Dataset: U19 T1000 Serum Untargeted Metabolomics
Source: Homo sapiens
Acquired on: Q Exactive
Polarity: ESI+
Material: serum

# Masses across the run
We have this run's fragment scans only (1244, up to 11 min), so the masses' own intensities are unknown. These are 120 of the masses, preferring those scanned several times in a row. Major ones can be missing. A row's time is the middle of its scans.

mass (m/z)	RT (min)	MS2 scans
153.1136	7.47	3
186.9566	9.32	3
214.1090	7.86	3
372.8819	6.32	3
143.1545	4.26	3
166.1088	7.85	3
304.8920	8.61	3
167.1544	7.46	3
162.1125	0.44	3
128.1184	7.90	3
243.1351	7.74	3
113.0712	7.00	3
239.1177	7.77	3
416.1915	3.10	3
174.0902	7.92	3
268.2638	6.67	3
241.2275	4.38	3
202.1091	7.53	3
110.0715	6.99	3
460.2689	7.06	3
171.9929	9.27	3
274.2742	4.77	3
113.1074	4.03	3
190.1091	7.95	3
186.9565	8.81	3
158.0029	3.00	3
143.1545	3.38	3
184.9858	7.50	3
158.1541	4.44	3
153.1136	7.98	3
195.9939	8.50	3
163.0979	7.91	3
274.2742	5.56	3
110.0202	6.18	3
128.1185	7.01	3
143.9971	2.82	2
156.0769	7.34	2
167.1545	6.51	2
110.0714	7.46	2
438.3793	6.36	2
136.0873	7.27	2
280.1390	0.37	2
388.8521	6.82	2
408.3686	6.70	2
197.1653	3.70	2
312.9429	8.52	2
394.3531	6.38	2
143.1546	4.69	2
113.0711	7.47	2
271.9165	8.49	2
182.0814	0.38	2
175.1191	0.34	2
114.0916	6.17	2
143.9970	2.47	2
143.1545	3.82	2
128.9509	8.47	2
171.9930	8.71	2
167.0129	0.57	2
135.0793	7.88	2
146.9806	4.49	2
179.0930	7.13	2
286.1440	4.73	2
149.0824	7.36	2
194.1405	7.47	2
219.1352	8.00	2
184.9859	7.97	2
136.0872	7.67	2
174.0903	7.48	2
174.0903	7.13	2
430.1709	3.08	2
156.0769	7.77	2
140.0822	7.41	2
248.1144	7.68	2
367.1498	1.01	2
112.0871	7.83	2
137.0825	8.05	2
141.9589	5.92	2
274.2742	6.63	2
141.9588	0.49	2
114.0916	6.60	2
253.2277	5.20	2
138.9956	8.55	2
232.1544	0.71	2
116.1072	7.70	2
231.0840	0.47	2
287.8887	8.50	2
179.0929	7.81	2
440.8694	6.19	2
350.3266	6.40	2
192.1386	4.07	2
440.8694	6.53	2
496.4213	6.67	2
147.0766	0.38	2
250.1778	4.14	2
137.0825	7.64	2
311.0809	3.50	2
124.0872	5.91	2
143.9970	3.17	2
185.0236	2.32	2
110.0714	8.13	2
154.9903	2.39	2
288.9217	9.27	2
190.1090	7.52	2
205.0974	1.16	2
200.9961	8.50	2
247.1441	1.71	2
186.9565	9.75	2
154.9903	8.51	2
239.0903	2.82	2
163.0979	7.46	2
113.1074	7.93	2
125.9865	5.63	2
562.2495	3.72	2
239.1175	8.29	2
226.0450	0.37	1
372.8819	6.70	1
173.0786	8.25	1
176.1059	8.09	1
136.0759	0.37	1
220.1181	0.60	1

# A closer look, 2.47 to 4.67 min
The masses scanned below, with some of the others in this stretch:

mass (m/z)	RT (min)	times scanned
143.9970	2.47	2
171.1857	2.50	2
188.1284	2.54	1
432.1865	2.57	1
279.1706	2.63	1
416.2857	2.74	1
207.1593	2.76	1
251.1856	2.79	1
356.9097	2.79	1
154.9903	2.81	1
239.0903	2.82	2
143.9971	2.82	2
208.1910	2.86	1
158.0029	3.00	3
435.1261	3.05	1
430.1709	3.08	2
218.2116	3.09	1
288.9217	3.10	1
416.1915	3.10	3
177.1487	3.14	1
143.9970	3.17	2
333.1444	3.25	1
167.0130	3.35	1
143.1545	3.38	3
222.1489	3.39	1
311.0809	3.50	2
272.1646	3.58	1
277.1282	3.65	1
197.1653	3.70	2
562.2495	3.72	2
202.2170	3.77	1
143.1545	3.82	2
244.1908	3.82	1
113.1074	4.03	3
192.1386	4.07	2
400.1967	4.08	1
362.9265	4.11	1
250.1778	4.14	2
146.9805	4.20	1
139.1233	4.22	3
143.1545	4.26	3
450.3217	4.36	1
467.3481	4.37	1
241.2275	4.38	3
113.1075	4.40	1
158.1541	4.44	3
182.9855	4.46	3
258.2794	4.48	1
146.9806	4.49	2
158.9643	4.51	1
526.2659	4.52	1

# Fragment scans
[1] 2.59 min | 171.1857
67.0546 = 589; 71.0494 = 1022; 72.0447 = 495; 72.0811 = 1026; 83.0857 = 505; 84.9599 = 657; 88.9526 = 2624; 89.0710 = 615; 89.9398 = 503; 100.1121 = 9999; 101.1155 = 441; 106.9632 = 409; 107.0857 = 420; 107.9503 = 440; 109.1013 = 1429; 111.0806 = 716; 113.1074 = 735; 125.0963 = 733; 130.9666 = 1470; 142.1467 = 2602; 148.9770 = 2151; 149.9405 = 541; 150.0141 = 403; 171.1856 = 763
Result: C10H23N2+; most likely C10H22N2 as [M+H]+. No structure assigned. Estimated probability 0.86.
Assigned peaks:
67.0546 C5H7+
72.0811 C4H10N+ (loss of C6H13N)
83.0857 C6H11+ (loss of C4H12N2)
100.1121 C6H14N+ (loss of C4H9N)
113.1074 C6H13N2+ (loss of C4H10)
171.1856 C10H23N2+ precursor

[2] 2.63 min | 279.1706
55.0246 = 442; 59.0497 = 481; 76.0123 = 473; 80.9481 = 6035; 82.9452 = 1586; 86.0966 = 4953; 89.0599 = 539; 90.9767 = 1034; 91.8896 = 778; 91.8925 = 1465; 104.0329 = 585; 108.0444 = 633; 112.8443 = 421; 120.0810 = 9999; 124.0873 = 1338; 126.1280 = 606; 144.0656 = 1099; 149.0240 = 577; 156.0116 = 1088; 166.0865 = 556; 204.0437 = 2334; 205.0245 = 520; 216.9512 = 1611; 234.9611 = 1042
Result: Tentatively H-Leu-Phe-OH, CC(C)CC(N)C(=O)NC(Cc1ccccc1)C(=O)O or a related isomer (C15H22N2O3, [M+H]+).

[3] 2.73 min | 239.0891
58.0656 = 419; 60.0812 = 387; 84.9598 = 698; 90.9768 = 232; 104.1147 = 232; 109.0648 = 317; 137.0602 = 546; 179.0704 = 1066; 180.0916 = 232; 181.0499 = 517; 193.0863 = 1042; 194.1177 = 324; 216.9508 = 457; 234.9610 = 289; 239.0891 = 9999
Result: Composition C10H16NaO5+; not identified further. Another ion of the same compound would help confirm this.

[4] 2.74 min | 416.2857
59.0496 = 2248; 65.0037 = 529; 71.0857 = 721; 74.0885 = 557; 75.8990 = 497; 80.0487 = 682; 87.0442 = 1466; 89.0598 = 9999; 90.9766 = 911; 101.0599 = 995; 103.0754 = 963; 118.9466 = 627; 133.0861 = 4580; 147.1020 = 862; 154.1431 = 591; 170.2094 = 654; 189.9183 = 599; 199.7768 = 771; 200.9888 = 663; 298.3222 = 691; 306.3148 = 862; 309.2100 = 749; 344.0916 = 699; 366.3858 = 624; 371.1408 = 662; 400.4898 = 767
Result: Best ion formula, uncertain: C18H42NO9+. Estimated probability 0.80.
Assigned peaks:
59.0496 C3H7O+
71.0857 C5H11+
87.0442 C4H7O2+
89.0598 C4H9O2+
101.0599 C5H9O2+
103.0754 C5H11O2+
133.0861 C6H13O3+
147.1020 C7H15O3+
Possible structures for C18H38O9 [M+NH4]+ (probability):
14% COCCOCCOCCOCCOCCOCCOCCOCCOC
7% COCCOCCOCCOCCOCCOCCCOCCOCCO
4% OCCOCCOCCOCCCOCCCOCCOCCOCCO
4% COCCOCCOCCOCCOCCOCCOCCOCCCO
4% COCCOCCOCCOCC(COCCOCCOCCOC)OC
67% something else

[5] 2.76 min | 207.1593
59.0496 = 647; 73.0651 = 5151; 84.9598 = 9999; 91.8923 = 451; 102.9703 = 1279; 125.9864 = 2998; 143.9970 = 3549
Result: C10H23O4+; most likely C10H22O4 as [M+H]+. No structure assigned. Some main peaks are unassigned, so the spectrum may be mixed.

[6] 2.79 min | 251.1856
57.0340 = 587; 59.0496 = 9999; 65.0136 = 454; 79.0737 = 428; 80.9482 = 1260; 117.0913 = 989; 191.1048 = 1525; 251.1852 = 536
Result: [M+H]+ of C12H26O5; best candidate, uncertain: Tetrapropylene glycol, CC(O)COC(C)COC(C)COC(C)CO. Estimated probability 0.52. Likely class: Organooxygen compounds.
Assigned peaks:
57.0340 C3H5O+
59.0496 C3H7O+
117.0913 C6H13O2+
251.1852 C12H27O5+ precursor
Possible structures for C12H26O5 [M+H]+ (probability):
52% Tetrapropylene glycol, CC(O)COC(C)COC(C)COC(C)CO
5% CC(O)COC(C)COCC(C)OCC(C)O
5% 1-[2-[2-(2-hydroxypropoxy)propoxy]propoxy]propan-2-ol, CC(O)COCC(C)OCC(C)OCC(C)O
5% CC(O)COCC(C)OC(C)COCC(C)O
33% something else

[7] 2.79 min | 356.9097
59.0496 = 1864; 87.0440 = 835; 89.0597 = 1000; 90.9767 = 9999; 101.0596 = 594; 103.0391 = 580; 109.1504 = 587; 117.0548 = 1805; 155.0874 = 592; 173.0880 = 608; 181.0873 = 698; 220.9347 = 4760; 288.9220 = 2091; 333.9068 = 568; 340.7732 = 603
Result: By mass alone: 117.0548 C5H9O3+, 103.0391 C4H7O3+, 101.0596 C5H9O2+, 89.0597 C4H9O2+, 87.0440 C4H7O2+, 59.0496 C3H7O+.

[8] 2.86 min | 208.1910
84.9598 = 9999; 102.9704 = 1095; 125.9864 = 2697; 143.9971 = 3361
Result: Best ion formula, uncertain: C10H26NO3+. The call may need more than this one scan. Some main peaks are unassigned, so the spectrum may be mixed.

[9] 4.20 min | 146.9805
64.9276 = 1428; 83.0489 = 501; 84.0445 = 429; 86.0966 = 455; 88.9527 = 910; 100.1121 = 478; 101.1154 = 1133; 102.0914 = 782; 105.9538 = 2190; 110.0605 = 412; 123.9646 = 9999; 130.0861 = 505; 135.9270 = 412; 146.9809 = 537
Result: Likely inorganic or metal-containing ion. Estimated probability 0.80.

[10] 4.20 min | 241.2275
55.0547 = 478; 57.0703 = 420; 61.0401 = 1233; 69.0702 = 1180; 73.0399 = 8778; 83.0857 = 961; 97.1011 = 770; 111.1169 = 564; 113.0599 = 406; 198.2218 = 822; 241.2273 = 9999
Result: C14H29N2O+; most likely C14H28N2O as [M+H]+. No structure assigned. Estimated probability 0.90.
Assigned peaks:
55.0547 C4H7+
57.0703 C4H9+
69.0702 C5H9+
73.0399 C2H5N2O+
83.0857 C6H11+
97.1011 C7H13+
111.1169 C8H15+
198.2218 C13H28N+ (loss of HNCO)
241.2273 C14H29N2O+ precursor
Possible structures for C14H28N2O [M+H]+ (probability):
8% 4-undecylimidazolidin-2-one, CCCCCCCCCCCC1CNC(=O)N1
7% 5,5-dipentyl-1,3-diazinan-2-one, CCCCCC1(CCCCC)CNC(=O)NC1
4% 4,5,6-tri(propan-2-yl)-1,3-diazepan-2-one, CC(C)C1CNC(=O)NC(C(C)C)C1C(C)C
3% CCCCCC1(CCCCC)CCNC(=O)N1 (in silico)
78% something else

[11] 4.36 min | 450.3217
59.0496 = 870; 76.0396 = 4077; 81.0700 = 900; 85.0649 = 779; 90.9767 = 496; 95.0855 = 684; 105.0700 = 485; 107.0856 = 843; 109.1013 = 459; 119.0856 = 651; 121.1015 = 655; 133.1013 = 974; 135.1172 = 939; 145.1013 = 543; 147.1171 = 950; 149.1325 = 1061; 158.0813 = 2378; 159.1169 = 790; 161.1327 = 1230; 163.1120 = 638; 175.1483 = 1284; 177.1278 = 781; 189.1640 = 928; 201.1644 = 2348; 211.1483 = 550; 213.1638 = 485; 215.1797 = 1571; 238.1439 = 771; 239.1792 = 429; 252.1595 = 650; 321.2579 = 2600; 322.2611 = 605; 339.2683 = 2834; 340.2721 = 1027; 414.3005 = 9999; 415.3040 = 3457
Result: [M+H]+ of Glycoursodeoxycholic acid (C26H43NO5); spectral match. CC(CCC(=O)NCC(=O)O)C1CCC2C3C(O)CC4CC(O)CCC4(C)C3CCC12C The spectrum does not separate it from glycodeoxycholic acid (CC(CCC(=O)NCC(=O)O)C1CCC2C3CCC4CC(O)CCC4(C)C3CC(O)C12C).
Assigned peaks:
76.0396 C2H6NO2+
81.0700 C6H9+
85.0649 C5H9O+
95.0855 C7H11+
105.0700 C8H9+
107.0856 C8H11+
109.1013 C8H13+
119.0856 C9H11+
121.1015 C9H13+
133.1013 C10H13+
135.1172 C10H15+
145.1013 C11H13+
147.1171 C11H15+
149.1325 C11H17+
158.0813 C7H12NO3+
159.1169 C12H15+
161.1327 C12H17+
163.1120 C11H15O+
175.1483 C13H19+
177.1278 C12H17O+
189.1640 C14H21+
201.1644 C15H21+
211.1483 C16H19+
213.1638 C16H21+
215.1797 C16H23+
238.1439 C13H20NO3+
239.1792 C18H23+
252.1595 C14H22NO3+
321.2579 C24H33+
339.2683 C24H35O+
414.3005 C26H40NO3+ (loss of 2 H2O)

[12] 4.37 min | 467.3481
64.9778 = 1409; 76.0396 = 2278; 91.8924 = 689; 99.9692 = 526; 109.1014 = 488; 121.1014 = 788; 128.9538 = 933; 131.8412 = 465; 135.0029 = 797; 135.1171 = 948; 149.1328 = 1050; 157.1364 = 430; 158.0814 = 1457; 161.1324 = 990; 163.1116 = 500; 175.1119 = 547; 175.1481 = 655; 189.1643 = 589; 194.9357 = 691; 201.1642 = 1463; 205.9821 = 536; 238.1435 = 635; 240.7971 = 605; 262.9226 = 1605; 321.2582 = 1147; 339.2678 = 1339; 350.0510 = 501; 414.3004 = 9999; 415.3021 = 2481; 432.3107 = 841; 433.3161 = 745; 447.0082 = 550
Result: Comes out with scan 11, and the two masses fit one molecule, C26H43NO5, as [M+H]+ there and [M+NH4]+ here. Likely Glycoursodeoxycholic acid, CC(CCC(=O)NCC(=O)O)C1CCC2C3C(O)CC4CC(O)CCC4(C)C3CCC12C or a close isomer (C26H43NO5, [M+NH4]+). Estimated probability 0.82.
Assigned peaks:
76.0396 C2H6NO2+
109.1014 C8H13+
121.1014 C9H13+
135.0029 C2H3N2O5+
135.1171 C10H15+
149.1328 C11H17+
158.0814 C7H12NO3+
161.1324 C12H17+
163.1116 C11H15O+
175.1119 C12H15O+
175.1481 C13H19+
189.1643 C14H21+
201.1642 C15H21+
238.1435 C13H20NO3+
321.2582 C24H33+
339.2678 C24H35O+
414.3004 C26H40NO3+ (loss of 2 H2O + NH3)
432.3107 C26H42NO4+ (loss of H2O + NH3)

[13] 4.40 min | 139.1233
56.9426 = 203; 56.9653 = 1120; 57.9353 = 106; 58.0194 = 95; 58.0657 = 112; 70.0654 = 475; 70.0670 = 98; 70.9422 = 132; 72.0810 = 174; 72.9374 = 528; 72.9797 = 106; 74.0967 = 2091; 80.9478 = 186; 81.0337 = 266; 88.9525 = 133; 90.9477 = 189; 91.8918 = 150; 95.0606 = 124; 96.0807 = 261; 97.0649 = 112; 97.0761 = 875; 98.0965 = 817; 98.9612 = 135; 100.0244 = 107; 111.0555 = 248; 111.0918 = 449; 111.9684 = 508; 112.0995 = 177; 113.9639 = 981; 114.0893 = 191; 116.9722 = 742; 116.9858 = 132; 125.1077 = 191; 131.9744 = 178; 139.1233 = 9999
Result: Best ion formula, uncertain: C8H15N2+. A better scan would help confirm this. Estimated probability 0.72.
Assigned peaks:
58.0657 C3H8N+ (loss of C5H7N)
70.0654 C4H8N+ (loss of C4H7N)
72.0810 C4H10N+ (loss of C4H5N)
74.0967 C4H12N+ (loss of C4H3N)
95.0606 C5H7N2+ (loss of C3H8)
96.0807 C6H10N+ (loss of C2H5N)
97.0761 C5H9N2+ (loss of C3H6)
98.0965 C6H12N+ (loss of C2H3N)
111.0918 C6H11N2+ (loss of C2H4)
125.1077 C7H13N2+ (loss of CH2)
139.1233 C8H15N2+ precursor

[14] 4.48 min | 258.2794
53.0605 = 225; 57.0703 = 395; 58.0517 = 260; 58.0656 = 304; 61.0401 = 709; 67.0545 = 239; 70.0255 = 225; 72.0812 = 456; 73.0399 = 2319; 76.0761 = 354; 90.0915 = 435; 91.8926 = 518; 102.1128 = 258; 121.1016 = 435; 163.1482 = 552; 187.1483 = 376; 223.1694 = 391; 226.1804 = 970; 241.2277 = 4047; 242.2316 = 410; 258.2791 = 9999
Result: Best ion formula, uncertain: C16H36NO+. A better scan would help confirm this.

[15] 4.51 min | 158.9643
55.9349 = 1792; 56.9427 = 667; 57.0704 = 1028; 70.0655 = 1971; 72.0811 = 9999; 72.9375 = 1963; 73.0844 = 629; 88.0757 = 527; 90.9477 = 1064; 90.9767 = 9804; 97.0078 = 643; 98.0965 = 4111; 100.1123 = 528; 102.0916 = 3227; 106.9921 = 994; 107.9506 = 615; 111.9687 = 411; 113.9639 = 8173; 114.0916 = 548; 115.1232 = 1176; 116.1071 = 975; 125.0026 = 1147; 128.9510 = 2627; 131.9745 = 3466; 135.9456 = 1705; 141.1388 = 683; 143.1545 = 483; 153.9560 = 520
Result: Likely salt cluster ion. A better scan would help confirm this. Estimated probability 0.78.

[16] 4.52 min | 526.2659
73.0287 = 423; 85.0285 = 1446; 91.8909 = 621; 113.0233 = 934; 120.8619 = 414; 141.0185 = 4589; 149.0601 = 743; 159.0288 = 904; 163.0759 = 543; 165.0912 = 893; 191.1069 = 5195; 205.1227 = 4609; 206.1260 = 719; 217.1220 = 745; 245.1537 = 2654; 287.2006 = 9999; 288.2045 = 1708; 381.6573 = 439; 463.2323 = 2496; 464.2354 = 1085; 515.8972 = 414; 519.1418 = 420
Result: C26H40NO10+; most likely C26H36O10 as [M+NH4]+. No structure assigned. Estimated probability 0.87.
Assigned peaks:
73.0287 C3H5O2+
85.0285 C4H5O2+
113.0233 C5H5O3+
141.0185 C6H5O4+
149.0601 C9H9O2+
159.0288 C6H7O5+
163.0759 C10H11O2+
165.0912 C10H13O2+
191.1069 C12H15O2+
205.1227 C13H17O2+
217.1220 C14H17O2+
245.1537 C16H21O2+
287.2006 C19H27O2+
463.2323 C25H35O8+ (loss of CH5NO2)

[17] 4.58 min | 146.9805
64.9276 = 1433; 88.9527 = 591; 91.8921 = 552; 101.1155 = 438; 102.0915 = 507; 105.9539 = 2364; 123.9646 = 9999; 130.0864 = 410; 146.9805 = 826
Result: Likely inorganic or metal-containing ion. Estimated probability 0.80.

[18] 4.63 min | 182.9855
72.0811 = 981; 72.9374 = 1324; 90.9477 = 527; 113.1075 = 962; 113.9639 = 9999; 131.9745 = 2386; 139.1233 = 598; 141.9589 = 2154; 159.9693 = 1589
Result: Likely inorganic or metal-containing ion. Estimated probability 0.80.

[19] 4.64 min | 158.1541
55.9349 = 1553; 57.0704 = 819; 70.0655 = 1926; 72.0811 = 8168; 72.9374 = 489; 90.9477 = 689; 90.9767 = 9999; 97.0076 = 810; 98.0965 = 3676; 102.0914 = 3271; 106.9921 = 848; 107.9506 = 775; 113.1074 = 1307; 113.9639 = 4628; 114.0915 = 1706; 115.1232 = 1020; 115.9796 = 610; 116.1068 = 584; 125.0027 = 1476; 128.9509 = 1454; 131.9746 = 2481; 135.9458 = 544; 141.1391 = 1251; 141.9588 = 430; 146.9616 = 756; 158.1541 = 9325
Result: C9H20NO+; most likely C9H19NO as [M+H]+. No structure assigned.

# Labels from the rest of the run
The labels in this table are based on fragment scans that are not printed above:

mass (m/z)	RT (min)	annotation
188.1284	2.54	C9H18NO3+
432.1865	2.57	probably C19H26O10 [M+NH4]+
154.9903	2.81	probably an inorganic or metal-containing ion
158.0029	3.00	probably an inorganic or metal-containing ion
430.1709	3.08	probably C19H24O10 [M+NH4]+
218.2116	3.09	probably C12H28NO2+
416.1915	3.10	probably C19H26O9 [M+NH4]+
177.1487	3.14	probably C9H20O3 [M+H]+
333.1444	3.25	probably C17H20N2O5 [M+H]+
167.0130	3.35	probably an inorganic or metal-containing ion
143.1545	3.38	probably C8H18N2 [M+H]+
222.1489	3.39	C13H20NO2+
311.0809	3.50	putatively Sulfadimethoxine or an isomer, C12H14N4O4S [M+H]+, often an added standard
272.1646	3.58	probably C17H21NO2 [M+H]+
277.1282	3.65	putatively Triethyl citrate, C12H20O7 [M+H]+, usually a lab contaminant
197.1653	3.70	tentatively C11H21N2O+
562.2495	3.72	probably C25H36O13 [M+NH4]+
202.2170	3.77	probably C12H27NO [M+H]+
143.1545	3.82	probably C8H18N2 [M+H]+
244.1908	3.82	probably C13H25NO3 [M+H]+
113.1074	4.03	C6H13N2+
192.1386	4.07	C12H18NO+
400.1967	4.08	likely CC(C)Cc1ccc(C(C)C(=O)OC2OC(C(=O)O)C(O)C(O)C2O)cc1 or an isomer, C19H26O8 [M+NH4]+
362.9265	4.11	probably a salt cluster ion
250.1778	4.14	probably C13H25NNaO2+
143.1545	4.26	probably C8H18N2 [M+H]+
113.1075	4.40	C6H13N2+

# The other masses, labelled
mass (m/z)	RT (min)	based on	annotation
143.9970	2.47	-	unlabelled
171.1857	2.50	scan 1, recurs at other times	probably C10H22N2 [M+H]+ (perhaps background, or a peak's tail)
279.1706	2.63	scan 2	tentatively H-Leu-Phe-OH or an isomer, C15H22N2O3 [M+H]+
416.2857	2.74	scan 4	tentatively C18H42NO9+
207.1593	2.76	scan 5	probably C10H22O4 [M+H]+ (the spectrum may be mixed)
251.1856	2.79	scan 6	tentatively Tetrapropylene glycol, C12H26O5 [M+H]+, usually a lab contaminant
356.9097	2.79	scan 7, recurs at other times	unlabelled (perhaps background, or a peak's tail)
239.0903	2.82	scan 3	probably C10H16NaO5+
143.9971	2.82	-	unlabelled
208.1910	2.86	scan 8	tentatively C10H26NO3+ (the spectrum may be mixed)
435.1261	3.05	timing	probably [M+Na]+ of the molecule that gives 430.1709 (C19H24O10)
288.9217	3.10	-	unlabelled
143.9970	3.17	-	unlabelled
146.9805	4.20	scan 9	probably an inorganic or metal-containing ion
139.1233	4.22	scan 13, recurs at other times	tentatively C8H15N2+ (perhaps background, or a peak's tail)
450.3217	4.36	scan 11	putatively Glycoursodeoxycholic acid or an isomer, C26H43NO5 [M+H]+
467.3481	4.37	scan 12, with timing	probably [M+NH4]+ of the molecule that gives 450.3217 (putatively Glycoursodeoxycholic acid or an isomer)
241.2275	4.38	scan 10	probably C14H28N2O [M+H]+
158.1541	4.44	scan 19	probably C9H19NO [M+H]+
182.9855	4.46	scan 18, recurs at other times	probably an inorganic or metal-containing ion (perhaps background, or a peak's tail)
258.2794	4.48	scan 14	tentatively C16H36NO+
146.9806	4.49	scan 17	probably an inorganic or metal-containing ion
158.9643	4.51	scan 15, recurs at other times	probably a salt cluster ion (perhaps background, or a peak's tail)
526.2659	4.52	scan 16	probably C26H36O10 [M+NH4]+

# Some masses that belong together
- At 3.08 min, 2 masses probably come from one molecule, C19H24O10: 430.1709 [M+NH4]+ and 435.1261 [M+Na]+.
- At 4.36 min, 2 masses probably come from one molecule, putatively Glycoursodeoxycholic acid or an isomer (C26H43NO5): 450.3217 [M+H]+ and 467.3481 [M+NH4]+.